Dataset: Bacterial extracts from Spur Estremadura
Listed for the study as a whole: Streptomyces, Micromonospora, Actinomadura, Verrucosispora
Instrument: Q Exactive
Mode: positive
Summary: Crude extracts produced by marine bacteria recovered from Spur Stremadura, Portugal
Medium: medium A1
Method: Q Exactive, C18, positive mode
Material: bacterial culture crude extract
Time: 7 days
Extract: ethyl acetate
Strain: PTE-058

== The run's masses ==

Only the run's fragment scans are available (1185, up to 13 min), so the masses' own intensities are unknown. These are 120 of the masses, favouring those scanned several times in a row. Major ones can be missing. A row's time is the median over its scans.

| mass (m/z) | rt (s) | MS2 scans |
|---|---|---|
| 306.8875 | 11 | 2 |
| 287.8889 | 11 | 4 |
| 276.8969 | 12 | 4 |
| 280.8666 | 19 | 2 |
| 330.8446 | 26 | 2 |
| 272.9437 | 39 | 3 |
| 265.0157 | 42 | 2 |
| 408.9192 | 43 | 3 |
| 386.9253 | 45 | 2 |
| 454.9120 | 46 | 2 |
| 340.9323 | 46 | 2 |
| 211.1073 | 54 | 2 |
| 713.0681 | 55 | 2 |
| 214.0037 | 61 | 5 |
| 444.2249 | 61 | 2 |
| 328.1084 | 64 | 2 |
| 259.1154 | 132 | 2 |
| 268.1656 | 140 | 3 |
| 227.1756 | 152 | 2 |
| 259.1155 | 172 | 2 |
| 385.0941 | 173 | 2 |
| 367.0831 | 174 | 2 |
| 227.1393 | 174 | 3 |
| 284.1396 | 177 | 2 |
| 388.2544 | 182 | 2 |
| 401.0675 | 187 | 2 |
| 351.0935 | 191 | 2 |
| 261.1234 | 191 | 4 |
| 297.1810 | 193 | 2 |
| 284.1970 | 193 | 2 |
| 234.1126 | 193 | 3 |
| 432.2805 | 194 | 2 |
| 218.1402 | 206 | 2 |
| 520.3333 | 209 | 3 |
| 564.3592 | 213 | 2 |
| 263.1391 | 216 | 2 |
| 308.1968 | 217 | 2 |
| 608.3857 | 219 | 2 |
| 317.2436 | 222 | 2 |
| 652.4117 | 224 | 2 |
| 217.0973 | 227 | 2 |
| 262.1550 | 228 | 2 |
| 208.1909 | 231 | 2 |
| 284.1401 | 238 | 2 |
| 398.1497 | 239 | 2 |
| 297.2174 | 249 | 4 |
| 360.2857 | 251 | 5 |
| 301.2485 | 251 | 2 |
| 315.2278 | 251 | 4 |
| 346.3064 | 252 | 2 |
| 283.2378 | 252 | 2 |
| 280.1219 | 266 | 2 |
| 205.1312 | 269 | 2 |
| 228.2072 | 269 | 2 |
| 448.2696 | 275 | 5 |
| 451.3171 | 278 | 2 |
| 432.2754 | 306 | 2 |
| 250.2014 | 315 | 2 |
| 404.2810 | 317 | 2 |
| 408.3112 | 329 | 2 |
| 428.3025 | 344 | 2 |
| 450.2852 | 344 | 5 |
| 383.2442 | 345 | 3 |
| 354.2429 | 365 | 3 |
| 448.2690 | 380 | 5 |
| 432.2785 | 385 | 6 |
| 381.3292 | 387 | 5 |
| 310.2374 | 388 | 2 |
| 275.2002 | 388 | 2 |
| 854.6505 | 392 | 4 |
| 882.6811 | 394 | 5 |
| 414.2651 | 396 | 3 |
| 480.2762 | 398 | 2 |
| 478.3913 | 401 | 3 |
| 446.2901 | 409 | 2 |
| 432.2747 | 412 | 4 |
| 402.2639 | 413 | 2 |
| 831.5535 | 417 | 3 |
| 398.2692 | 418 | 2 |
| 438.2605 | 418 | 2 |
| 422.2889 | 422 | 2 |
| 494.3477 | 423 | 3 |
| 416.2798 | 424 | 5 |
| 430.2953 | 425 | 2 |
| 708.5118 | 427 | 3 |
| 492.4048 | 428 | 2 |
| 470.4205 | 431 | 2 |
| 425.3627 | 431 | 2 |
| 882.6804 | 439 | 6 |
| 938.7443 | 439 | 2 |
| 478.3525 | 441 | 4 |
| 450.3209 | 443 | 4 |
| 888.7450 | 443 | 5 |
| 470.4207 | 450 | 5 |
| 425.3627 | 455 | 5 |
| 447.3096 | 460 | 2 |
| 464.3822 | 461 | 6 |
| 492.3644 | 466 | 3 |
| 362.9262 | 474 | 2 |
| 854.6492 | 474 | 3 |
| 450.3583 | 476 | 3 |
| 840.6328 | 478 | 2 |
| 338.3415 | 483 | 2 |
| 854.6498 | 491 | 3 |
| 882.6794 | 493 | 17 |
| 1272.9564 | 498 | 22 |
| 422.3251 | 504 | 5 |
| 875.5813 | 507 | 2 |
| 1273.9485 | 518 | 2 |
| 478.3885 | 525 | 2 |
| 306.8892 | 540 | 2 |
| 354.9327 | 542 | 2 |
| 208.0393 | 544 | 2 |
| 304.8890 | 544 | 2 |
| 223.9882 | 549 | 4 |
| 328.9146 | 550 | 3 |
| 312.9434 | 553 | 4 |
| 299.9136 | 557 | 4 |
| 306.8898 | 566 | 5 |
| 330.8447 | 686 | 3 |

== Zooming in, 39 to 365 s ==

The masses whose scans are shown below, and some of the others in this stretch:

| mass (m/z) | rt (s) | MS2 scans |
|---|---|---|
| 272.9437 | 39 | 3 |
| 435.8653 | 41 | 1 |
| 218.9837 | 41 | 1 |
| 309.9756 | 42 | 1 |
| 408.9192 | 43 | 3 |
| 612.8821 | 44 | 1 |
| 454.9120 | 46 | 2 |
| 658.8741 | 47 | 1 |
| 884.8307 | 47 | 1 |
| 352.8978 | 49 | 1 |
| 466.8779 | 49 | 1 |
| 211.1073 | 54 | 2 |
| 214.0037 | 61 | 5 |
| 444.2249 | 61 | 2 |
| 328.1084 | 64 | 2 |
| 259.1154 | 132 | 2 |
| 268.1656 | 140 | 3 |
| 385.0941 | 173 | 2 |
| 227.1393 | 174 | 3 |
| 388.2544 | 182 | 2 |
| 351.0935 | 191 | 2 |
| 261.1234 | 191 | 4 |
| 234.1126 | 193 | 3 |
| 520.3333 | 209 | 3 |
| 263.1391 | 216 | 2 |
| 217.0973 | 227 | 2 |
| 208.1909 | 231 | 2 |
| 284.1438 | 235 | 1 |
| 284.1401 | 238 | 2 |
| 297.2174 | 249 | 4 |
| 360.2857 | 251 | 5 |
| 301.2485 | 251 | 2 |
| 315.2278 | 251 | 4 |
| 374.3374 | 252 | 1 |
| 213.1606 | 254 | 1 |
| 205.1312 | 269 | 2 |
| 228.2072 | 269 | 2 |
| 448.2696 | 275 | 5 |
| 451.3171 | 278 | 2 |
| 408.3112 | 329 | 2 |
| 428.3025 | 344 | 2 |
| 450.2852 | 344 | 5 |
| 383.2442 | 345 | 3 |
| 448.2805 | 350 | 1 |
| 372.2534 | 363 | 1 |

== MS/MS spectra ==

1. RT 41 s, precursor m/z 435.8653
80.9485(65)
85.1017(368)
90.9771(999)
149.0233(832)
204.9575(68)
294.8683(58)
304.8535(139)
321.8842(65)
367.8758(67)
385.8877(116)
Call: Likely inorganic or metal-containing ion.

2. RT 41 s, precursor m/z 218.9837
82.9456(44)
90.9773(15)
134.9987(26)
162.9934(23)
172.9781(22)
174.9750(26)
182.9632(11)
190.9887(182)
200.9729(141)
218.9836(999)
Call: Ion formula probably C7H4N2NaO3S+. The call may need more than this one scan.
Peak assignments:
- m/z 134.9987 C4H4N2NaS+ (C3O3 lost)
- m/z 162.9934 C5H4N2NaOS+ (C2O2 lost)
- m/z 190.9887 C6H4N2NaO2S+ (CO lost)
- m/z 218.9836 C7H4N2NaO3S+ precursor

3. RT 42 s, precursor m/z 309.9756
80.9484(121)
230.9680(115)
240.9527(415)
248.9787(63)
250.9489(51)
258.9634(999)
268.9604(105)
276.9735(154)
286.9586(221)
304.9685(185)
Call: Likely inorganic or metal-containing ion.

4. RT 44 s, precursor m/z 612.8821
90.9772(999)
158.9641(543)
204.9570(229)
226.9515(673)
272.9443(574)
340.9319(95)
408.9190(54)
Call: Likely inorganic or metal-containing ion.

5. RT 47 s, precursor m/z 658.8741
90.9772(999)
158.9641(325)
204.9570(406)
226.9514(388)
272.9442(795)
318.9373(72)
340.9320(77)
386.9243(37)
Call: Likely inorganic or metal-containing ion.

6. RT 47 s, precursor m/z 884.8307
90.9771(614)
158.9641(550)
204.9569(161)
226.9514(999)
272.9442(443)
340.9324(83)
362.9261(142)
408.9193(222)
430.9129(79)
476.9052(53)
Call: Reads as salt cluster ion (C12H23O24S2PNa7K2+).

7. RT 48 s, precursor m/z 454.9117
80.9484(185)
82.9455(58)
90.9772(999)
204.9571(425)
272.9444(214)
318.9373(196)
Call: Likely inorganic or metal-containing ion.

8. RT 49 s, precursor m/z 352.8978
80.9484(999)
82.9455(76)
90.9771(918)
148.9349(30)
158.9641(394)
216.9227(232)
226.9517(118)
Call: Likely inorganic or metal-containing ion.

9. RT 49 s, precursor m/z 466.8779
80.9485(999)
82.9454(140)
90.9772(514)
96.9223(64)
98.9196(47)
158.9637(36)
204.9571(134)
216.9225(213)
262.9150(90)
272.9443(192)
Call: Likely inorganic or metal-containing ion.

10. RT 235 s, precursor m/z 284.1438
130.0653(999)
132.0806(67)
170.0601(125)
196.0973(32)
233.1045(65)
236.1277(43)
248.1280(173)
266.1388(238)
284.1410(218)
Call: Tentative formulas, best first: C21H18N+ 0.56. Assuming C21H18N+: assigned product ions: 132.0806 C9H10N+, 130.0653 C9H8N+. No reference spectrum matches.

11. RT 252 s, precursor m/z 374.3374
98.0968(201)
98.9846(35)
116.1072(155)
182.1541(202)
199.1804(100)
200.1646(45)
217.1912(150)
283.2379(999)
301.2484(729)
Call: Low-mass fragments fit 116.1072 C6H14NO+, 98.0968 C6H12N+. Tentative formulas, best first: C20H44N3O3+ 0.17. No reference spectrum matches.

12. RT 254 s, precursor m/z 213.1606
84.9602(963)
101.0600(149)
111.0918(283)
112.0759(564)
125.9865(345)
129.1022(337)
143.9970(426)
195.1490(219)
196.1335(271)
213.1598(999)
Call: Ion formula probably C11H21N2O2+. This scan alone may not settle the call.

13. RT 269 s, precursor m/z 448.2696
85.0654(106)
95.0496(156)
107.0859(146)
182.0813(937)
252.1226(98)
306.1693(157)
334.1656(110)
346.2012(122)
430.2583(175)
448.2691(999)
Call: Ion C25H38NO6+, likely [M+H]+ of C25H37NO6; structure open.
Peak assignments:
- m/z 85.0654 C5H9O+
- m/z 95.0496 C6H7O+
- m/z 107.0859 C8H11+
- m/z 182.0813 C9H12NO3+
- m/z 252.1226 C13H18NO4+ (C12H20O2 lost)
- m/z 334.1656 C18H24NO5+ (C7H14O lost)
- m/z 346.2012 C20H28NO4+ (C5H10O2 lost)
- m/z 430.2583 C25H36NO5+ (H2O lost)
- m/z 448.2691 C25H38NO6+ precursor

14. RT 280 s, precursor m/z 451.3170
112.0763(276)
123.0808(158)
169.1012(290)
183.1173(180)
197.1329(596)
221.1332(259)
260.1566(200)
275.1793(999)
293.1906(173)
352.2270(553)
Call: Low-mass fragments fit 169.1012 C13H13+, 123.0808 C8H11O+. Tentative formulas, best first: C25H43N2O5+ 0.37. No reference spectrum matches.

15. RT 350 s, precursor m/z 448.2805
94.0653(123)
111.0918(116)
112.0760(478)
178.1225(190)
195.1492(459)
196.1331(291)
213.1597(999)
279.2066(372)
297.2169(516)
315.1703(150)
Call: Ion formula probably C24H38N3O5+.
Peak assignments:
- m/z 94.0653 C6H8N+
- m/z 111.0918 C6H11N2+
- m/z 112.0760 C6H10NO+
- m/z 178.1225 C11H16NO+
- m/z 195.1492 C11H19N2O+
- m/z 196.1331 C11H18NO2+
- m/z 213.1597 C11H21N2O2+
- m/z 279.2066 C16H27N2O2+ (C8H11NO3 lost)
- m/z 297.2169 C16H29N2O3+ (C8H9NO2 lost)
- m/z 315.1703 C18H23N2O3+ (C6H15NO2 lost)

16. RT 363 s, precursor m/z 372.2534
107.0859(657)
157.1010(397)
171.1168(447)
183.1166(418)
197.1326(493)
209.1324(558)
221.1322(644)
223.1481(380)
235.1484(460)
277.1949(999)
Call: Tentatively CC(=O)NCC(O)CCCC=C(C)C=C(C)c1ccc(C)cc1C=CCO or a related isomer (C23H33NO3, [M+H]+).
Structure candidates for C23H33NO3 [M+H]+, most likely first:
- 0.14 CC(=O)NCC(O)CCCC=C(C)C=C(C)c1ccc(C)cc1C=CCO
- 0.86 not listed
Peak assignments:
- m/z 107.0859 C8H11+
- m/z 157.1010 C12H13+
- m/z 171.1168 C13H15+
- m/z 183.1166 C14H15+ (C9H19NO3 lost)
- m/z 197.1326 C15H17+ (C8H17NO3 lost)
- m/z 209.1324 C16H17+ (C7H17NO3 lost)
- m/z 223.1481 C17H19+ (C6H15NO3 lost)
- m/z 277.1949 C21H25+

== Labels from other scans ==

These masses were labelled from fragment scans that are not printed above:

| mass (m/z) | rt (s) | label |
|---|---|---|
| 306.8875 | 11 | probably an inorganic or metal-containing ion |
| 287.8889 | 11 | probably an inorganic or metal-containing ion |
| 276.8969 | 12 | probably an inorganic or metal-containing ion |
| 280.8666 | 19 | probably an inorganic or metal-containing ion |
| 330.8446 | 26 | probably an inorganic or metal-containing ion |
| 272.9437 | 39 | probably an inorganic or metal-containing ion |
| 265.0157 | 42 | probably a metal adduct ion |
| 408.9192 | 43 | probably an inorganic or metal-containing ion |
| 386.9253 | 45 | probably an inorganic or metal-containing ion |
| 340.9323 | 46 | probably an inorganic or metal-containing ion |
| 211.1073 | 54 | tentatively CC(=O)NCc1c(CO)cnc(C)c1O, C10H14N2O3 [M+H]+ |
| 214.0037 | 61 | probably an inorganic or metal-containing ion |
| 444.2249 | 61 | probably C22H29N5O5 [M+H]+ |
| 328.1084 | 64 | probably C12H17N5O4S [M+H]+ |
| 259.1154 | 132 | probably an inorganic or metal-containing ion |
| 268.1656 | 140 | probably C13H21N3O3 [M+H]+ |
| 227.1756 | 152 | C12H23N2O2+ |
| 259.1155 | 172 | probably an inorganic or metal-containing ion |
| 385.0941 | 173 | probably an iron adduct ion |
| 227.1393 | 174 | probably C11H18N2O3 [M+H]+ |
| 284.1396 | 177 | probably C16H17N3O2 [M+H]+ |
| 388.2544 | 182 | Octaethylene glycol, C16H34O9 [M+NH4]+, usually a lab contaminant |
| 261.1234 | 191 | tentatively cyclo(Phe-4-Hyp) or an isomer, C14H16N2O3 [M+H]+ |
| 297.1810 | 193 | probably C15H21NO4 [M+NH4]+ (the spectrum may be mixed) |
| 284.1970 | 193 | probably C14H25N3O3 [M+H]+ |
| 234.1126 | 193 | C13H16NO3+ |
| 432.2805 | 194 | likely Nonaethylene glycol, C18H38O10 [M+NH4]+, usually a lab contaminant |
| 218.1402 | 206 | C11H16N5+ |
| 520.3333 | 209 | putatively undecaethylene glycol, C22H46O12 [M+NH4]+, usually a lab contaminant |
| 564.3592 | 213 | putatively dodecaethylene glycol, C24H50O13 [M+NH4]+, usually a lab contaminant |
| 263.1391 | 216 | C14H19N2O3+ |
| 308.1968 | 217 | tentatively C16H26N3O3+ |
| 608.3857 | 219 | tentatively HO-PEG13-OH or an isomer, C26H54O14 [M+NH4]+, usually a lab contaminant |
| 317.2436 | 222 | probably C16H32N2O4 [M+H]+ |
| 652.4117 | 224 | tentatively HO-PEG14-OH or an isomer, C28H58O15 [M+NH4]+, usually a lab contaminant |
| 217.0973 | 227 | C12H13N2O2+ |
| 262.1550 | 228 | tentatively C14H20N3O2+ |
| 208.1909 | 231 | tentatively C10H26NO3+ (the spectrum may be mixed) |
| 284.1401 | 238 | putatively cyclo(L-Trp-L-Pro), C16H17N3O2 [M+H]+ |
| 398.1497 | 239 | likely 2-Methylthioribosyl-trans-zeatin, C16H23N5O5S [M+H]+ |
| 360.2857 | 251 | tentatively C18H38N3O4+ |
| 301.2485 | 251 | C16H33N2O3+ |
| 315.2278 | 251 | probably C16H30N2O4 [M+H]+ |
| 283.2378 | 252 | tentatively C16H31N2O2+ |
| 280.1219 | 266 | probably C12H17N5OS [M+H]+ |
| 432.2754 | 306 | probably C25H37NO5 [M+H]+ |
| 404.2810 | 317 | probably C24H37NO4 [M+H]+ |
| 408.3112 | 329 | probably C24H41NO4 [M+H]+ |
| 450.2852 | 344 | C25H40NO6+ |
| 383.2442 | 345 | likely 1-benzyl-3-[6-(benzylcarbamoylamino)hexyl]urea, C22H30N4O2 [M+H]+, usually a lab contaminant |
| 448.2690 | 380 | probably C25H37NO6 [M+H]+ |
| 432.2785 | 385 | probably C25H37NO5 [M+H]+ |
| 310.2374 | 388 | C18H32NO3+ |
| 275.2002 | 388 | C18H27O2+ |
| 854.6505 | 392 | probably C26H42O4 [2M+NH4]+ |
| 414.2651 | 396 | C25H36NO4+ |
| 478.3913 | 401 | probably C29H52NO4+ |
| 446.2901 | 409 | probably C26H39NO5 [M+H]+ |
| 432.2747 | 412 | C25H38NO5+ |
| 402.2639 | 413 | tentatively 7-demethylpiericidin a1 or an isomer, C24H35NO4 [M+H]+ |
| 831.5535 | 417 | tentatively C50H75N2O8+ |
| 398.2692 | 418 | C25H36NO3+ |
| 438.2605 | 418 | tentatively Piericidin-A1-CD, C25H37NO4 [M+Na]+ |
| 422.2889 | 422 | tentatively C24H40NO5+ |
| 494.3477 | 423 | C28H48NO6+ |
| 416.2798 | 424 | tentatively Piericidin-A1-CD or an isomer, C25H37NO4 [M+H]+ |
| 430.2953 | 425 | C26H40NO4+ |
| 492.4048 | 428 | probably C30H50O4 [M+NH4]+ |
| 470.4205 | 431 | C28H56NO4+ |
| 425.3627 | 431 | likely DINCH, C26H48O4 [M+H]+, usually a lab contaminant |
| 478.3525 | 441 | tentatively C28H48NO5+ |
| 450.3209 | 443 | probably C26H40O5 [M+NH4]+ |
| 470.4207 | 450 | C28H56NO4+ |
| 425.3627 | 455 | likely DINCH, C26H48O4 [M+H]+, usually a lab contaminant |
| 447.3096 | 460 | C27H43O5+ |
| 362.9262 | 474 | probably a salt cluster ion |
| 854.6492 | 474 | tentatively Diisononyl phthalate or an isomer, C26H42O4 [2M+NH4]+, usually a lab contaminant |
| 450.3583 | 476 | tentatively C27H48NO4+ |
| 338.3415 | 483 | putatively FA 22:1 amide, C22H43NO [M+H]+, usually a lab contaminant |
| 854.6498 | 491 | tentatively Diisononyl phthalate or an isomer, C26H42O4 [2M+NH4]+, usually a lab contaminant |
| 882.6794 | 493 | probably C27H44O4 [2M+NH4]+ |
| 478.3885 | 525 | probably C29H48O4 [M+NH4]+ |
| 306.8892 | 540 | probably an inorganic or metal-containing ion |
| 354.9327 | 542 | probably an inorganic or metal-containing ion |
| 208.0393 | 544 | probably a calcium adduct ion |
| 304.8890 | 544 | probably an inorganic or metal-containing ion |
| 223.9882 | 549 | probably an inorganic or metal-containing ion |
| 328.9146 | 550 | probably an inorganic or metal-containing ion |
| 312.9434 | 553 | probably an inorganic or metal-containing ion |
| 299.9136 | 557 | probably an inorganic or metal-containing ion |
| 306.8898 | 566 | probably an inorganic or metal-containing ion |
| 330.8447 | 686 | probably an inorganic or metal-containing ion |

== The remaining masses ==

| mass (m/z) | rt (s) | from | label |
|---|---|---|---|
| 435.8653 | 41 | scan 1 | probably an inorganic or metal-containing ion |
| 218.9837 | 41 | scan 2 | tentatively C7H4N2NaO3S+ |
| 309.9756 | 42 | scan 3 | probably an inorganic or metal-containing ion |
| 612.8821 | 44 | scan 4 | probably an inorganic or metal-containing ion |
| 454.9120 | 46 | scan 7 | probably an inorganic or metal-containing ion |
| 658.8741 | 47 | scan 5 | probably an inorganic or metal-containing ion |
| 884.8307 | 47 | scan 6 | probably a salt cluster ion |
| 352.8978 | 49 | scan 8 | probably an inorganic or metal-containing ion |
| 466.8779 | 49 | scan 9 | probably an inorganic or metal-containing ion |
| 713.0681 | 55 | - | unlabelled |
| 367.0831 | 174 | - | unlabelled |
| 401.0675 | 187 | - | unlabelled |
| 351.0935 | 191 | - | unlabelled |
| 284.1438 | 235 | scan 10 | unlabelled |
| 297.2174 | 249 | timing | probably [M+H-H2O]+ of the molecule that gives 315.2278 (C16H30N2O4) |
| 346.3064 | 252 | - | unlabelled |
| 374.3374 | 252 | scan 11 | unlabelled |
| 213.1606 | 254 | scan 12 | tentatively C11H21N2O2+ |
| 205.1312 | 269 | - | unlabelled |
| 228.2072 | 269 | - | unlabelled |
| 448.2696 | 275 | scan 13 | probably C25H37NO6 [M+H]+ |
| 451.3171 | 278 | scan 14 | unlabelled |
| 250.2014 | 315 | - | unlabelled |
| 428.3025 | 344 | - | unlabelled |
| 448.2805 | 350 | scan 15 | tentatively C24H38N3O5+ |
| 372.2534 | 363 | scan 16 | tentatively CC(=O)NCC(O)CCCC=C(C)C=C(C)c1ccc(C)cc1C=CCO or an isomer, C23H33NO3 [M+H]+ |
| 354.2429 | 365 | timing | probably [M+H-H2O]+ of the molecule that gives 372.2534 (tentatively CC(=O)NCC(O)CCCC=C(C)C=C(C)c1ccc(C)cc1C=CCO or an isomer) |
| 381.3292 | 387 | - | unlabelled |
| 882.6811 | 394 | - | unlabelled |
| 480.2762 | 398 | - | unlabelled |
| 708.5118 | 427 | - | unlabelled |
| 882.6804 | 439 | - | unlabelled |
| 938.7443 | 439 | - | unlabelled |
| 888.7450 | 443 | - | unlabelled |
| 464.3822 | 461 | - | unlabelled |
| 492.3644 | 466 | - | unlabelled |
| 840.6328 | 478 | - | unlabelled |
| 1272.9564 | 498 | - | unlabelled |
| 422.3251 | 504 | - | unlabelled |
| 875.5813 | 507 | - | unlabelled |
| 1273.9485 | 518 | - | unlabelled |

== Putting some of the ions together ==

- At 251 s, 2 masses probably come from one molecule, C16H30N2O4: 315.2278 [M+H]+ and 297.2174 [M+H-H2O]+.
- At 363 s, 2 masses probably come from one molecule, tentatively CC(=O)NCC(O)CCCC=C(C)C=C(C)c1ccc(C)cc1C=CCO or an isomer (C23H33NO3): 372.2534 [M+H]+ and 354.2429 [M+H-H2O]+.